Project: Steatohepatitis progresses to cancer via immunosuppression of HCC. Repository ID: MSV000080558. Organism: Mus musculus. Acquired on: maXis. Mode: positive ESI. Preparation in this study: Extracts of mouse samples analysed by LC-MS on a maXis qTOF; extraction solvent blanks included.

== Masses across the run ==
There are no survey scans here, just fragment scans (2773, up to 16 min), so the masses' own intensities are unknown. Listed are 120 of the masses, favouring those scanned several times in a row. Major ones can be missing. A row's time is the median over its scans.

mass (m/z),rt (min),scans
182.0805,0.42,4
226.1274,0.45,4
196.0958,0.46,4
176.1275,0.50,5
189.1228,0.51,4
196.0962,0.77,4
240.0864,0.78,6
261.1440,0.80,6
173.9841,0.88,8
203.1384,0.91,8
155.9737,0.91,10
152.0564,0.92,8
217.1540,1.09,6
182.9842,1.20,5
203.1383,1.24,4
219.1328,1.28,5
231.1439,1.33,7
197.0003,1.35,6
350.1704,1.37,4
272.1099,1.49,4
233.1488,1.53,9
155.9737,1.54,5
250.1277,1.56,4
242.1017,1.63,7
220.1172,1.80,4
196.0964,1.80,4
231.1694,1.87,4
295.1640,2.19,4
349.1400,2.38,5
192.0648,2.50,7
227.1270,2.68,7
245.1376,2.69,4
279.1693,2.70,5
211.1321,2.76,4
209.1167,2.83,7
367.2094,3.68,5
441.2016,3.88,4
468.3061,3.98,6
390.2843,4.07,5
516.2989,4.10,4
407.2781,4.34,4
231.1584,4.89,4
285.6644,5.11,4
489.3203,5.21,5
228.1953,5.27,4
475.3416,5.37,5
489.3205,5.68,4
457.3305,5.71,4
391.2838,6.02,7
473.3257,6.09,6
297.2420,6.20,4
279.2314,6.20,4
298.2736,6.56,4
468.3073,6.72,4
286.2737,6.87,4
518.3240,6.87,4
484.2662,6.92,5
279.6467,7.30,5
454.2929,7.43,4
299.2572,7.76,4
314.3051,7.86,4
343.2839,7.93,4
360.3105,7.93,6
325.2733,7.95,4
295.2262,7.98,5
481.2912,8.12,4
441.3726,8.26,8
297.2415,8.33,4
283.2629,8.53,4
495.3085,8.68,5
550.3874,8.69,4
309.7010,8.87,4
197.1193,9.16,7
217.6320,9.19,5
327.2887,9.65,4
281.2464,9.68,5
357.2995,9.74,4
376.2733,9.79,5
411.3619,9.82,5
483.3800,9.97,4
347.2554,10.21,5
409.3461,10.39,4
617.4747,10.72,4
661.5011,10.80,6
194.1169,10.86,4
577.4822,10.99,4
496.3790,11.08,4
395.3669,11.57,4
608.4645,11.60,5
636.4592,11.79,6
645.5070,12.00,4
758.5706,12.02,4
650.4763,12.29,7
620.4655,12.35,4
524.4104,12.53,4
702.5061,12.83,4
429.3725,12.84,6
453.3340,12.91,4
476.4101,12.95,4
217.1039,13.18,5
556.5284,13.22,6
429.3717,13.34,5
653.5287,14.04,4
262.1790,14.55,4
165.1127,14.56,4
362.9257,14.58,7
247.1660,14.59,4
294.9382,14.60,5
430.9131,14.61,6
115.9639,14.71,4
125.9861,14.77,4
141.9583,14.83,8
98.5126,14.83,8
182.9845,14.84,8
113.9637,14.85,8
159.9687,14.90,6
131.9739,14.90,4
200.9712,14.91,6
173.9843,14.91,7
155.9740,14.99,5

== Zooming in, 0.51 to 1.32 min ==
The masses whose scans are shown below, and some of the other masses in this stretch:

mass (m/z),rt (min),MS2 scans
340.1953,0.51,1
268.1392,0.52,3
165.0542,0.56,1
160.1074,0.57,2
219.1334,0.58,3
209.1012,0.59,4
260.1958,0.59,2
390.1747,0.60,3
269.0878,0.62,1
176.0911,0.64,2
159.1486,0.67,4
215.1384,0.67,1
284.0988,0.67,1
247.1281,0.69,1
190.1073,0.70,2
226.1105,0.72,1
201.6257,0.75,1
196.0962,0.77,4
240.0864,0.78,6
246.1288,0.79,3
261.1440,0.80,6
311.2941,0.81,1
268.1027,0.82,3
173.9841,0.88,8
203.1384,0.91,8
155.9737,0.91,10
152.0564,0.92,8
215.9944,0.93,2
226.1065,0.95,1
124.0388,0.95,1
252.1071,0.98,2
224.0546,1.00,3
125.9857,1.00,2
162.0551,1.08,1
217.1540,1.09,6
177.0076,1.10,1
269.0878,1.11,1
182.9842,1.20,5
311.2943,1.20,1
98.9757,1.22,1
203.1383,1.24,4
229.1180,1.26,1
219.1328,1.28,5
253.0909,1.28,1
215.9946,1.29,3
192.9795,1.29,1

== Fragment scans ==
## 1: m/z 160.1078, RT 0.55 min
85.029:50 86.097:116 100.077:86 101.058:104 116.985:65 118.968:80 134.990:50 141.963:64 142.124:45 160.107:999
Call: Ion formula probably C6H14N3O2+. The call may need more than this one scan.

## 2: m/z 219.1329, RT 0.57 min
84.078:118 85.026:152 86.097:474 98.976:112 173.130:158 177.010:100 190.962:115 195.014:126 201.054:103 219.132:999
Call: By mass alone: 86.097 C5H12N+. Formula: undetermined. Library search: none.

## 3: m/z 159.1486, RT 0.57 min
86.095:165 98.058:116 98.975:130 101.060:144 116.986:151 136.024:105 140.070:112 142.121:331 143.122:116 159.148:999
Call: Ion C8H19N2O+, likely [M+H]+ of C8H18N2O; structure open.

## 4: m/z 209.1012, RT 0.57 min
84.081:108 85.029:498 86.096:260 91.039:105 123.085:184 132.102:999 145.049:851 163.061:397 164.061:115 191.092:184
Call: By mass alone: 132.102 C6H14NO2+, 91.039 C3H7O3+, 86.096 C5H12N+, 84.081 C5H10N+. Formula: undetermined. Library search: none.

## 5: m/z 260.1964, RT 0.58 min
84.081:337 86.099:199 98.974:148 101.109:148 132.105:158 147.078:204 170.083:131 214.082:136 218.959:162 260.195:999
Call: Composition C12H26N3O3+; not identified further. This scan alone may not settle the call.

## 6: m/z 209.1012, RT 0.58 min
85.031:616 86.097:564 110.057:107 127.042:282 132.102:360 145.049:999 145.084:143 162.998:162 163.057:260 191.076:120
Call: By mass alone: 132.102 C6H14NO2+, 86.097 C5H12N+. Formula: undetermined. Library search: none.

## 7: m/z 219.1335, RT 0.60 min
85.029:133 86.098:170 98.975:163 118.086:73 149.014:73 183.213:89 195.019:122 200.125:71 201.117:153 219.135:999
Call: Composition C9H19N2O4+; not identified further. This scan alone may not settle the call.

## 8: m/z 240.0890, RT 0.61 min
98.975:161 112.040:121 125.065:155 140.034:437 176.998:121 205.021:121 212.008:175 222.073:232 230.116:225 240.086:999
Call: By mass alone: 112.040 C5H6NO2+. Formula: undetermined. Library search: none.

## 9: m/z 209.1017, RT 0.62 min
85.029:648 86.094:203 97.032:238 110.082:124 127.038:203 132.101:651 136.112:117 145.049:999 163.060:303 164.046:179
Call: Ion C8H17O6+, likely [M+H]+ of C8H16O6; structure open.

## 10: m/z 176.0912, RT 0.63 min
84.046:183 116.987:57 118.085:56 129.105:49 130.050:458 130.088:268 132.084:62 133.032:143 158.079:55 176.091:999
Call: Ion C7H14NO4+, likely [M+H]+ of C7H13NO4; structure open.

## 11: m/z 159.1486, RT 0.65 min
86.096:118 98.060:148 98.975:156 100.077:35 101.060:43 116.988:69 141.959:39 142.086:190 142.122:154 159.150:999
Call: Ion C8H19N2O+, likely [M+H]+ of C8H18N2O; structure open.

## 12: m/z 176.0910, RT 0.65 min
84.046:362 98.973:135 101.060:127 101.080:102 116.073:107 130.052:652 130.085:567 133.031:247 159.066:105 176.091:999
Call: Ion C7H14NO4+, likely [M+H]+ of C7H13NO4; structure open.

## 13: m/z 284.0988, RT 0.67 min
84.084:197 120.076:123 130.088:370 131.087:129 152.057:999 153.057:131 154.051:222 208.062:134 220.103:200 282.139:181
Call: Ion formula probably C10H14N5O5+.

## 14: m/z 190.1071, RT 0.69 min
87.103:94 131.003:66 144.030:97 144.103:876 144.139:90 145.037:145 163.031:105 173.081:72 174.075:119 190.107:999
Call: Composition C8H16NO4+; not identified further.

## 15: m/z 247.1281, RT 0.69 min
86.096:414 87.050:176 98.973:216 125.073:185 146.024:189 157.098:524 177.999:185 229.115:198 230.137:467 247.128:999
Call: Ion formula probably C10H19N2O5+.

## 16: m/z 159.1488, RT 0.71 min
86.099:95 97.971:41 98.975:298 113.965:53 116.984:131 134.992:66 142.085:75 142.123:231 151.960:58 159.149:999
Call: Ion C8H19N2O+, likely [M+H]+ of C8H18N2O; structure open.

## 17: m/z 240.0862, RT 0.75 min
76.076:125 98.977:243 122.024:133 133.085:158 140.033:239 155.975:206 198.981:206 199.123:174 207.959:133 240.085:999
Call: Ion formula probably C11H14NO5+. This scan alone may not settle the call.

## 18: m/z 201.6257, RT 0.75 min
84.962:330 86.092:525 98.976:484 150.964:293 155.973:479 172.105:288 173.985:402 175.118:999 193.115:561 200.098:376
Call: Formula: undetermined. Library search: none.

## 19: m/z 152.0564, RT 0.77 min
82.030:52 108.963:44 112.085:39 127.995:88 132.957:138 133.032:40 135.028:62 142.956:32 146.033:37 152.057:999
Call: Composition C5H6N5O+; not identified further. This scan alone may not settle the call.

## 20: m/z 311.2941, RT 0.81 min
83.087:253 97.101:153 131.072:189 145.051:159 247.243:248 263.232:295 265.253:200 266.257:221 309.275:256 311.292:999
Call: Ion formula probably C20H39O2+. Much of the strong signal is not assigned to this ion.

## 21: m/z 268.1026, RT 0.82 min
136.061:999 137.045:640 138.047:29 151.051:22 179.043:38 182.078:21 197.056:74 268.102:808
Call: [M+H]+ of C10H13N5O4; best candidate, uncertain: Adenosine, Nc1ncnc2c1ncn2C1OC(CO)C(O)C1O. Confidence 0.70. Likely class: Purine nucleosides.
Chance of each structure for C10H13N5O4 [M+H]+:
Adenosine, Nc1ncnc2c1ncn2C1OC(CO)C(O)C1O (0.70)
none of these (0.30)
Fragment ions:
m/z 197.056 C8H9N2O4+
m/z 137.045 C5H5N4O+
m/z 136.061 C5H6N5+

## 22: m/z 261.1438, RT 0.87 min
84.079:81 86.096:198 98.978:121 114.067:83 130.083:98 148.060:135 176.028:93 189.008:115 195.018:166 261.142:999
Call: Composition C11H21N2O5+; not identified further. This scan alone may not settle the call.

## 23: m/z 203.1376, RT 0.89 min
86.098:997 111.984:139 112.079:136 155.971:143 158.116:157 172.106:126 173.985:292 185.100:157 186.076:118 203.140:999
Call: Composition C9H19N2O3+; not identified further. This scan alone may not settle the call.

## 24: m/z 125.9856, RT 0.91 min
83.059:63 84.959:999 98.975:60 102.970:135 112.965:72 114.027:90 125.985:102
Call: Probably not a sample metabolite as such: calcium adduct ion, CaC3H4NO2+. This scan alone may not settle the call. Confidence 0.84.

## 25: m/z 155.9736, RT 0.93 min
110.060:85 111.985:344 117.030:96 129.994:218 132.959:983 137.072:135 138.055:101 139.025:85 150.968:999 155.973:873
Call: Reads as inorganic or metal-containing ion. Confidence 0.80.

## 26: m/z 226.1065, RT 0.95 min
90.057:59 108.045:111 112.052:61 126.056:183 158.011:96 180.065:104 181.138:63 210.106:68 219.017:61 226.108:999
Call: Ion C11H16NO4+, likely [M+H]+ of C11H15NO4; structure open.

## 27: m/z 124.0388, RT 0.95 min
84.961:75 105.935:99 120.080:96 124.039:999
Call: Ion formula probably C6H6NO2+.

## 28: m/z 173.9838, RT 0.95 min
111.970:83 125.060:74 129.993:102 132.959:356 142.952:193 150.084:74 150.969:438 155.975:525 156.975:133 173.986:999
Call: Reads as inorganic or metal-containing ion. This scan alone may not settle the call. Confidence 0.77.

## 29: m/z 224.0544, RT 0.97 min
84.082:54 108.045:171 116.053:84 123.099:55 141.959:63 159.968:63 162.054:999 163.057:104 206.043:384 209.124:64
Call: Ion C10H10NO5+, likely [M+H]+ of C10H9NO5; structure open. Confidence 0.83.
Fragment ions:
m/z 162.054 C9H8NO2+
m/z 108.045 C6H6NO+

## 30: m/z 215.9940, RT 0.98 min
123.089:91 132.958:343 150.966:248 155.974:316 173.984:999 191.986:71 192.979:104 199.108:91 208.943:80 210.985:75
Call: Reads as inorganic or metal-containing ion. This scan alone may not settle the call. Confidence 0.76.

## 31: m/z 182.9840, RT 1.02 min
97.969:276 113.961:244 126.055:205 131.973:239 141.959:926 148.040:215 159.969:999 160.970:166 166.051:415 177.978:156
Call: Reads as inorganic or metal-containing ion. Confidence 0.80.

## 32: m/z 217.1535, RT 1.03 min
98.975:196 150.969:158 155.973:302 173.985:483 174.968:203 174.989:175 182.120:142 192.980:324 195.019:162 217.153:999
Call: Composition C10H21N2O3+; not identified further. This scan alone may not settle the call. Much of the strong signal is not assigned to this ion.

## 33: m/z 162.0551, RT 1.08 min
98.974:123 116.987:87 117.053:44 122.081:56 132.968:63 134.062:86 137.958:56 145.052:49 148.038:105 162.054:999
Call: Ion C9H8NO2+, likely [M+H]+ of C9H7NO2; structure open.

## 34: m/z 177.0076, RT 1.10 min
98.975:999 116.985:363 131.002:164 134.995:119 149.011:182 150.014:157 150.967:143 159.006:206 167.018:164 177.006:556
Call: Mass differences fit CH2O2 to 131.002. Formula: undetermined. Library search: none.

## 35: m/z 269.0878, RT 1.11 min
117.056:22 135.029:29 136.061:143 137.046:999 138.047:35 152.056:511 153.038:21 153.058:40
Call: [M+H]+ of C10H12N4O5, probably Inosine, O=c1nc[nH]c2c1ncn2C1OC(CO)C(O)C1O. Confidence 0.80. Likely class: Purine nucleosides.
Chance of each structure for C10H12N4O5 [M+H]+:
Inosine, O=c1nc[nH]c2c1ncn2C1OC(CO)C(O)C1O (0.80)
Allopurinol riboside, OCC1OC(n2ncc3c(O)ncnc32)C(O)C1O (0.04)
none of these (0.16)
Fragment ions:
m/z 152.056 C4H10NO5+
m/z 137.046 C5H5N4O+ from *n1cnc2c(=O)nc[nH]c21
m/z 136.061 C4H10NO4+

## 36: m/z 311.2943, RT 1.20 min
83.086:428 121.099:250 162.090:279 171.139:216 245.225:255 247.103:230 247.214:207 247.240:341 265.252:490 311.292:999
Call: A weak lead: FA 18:1 ethyl ester, C20H38O2, [M+H]+.

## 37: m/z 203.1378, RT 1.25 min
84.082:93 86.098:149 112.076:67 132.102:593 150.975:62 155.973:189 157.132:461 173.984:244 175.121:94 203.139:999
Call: Ion C9H19N2O3+, likely [M+H]+ of C9H18N2O3; structure open.

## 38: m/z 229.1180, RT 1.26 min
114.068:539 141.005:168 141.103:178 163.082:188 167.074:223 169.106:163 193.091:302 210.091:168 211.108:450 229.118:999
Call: Ion formula probably C10H17N2O4+. Another ion of the same compound would help confirm this.

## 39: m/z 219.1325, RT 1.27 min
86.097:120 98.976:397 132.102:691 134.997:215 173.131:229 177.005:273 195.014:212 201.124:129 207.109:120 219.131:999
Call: By mass alone: 132.102 C6H14NO2+, 86.097 C5H12N+. Formula: undetermined. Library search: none.

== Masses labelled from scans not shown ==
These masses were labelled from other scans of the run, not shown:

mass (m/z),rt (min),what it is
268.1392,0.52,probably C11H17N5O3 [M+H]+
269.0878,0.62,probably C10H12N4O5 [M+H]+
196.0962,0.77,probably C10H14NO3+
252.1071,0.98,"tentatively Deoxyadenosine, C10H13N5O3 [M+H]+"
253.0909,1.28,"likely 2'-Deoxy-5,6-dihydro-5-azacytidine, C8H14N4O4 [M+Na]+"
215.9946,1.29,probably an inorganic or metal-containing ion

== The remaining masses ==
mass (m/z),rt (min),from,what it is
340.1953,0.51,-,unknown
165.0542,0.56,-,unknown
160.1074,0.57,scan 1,tentatively C6H14N3O2+
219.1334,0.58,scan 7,probably C9H19N2O4+
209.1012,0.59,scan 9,probably C8H16O6 [M+H]+
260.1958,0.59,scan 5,probably C12H26N3O3+
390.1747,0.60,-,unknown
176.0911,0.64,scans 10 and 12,probably C7H13NO4 [M+H]+
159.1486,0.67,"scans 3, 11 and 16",probably C8H18N2O [M+H]+
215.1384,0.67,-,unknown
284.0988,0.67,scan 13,tentatively C10H14N5O5+
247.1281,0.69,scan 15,tentatively C10H19N2O5+
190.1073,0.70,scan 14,probably C8H16NO4+
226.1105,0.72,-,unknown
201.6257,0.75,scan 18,unknown
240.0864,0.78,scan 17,tentatively C11H14NO5+
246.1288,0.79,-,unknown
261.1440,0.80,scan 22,probably C11H21N2O5+
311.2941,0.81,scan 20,tentatively C20H39O2+ (the spectrum may be mixed)
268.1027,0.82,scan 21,"tentatively Adenosine, C10H13N5O4 [M+H]+"
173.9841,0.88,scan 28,probably an inorganic or metal-containing ion
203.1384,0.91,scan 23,probably C9H19N2O3+
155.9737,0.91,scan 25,probably an inorganic or metal-containing ion
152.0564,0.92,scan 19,probably C5H6N5O+
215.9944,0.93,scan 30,probably an inorganic or metal-containing ion
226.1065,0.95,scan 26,probably C11H15NO4 [M+H]+
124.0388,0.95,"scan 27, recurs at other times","tentatively C6H6NO2+ (perhaps background, or a peak's tail)"
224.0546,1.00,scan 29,probably C10H9NO5 [M+H]+
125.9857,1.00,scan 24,probably a calcium adduct ion
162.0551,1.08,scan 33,probably C9H7NO2 [M+H]+
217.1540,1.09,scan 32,probably C10H21N2O3+ (the spectrum may be mixed)
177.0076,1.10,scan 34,unknown
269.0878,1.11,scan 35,"likely Inosine, C10H12N4O5 [M+H]+"
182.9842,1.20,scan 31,probably an inorganic or metal-containing ion
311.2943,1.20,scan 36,"tentatively FA 18:1 ethyl ester, C20H38O2 [M+H]+"
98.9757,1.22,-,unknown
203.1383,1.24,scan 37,probably C9H18N2O3 [M+H]+
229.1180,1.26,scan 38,tentatively C10H17N2O4+
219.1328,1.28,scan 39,unknown
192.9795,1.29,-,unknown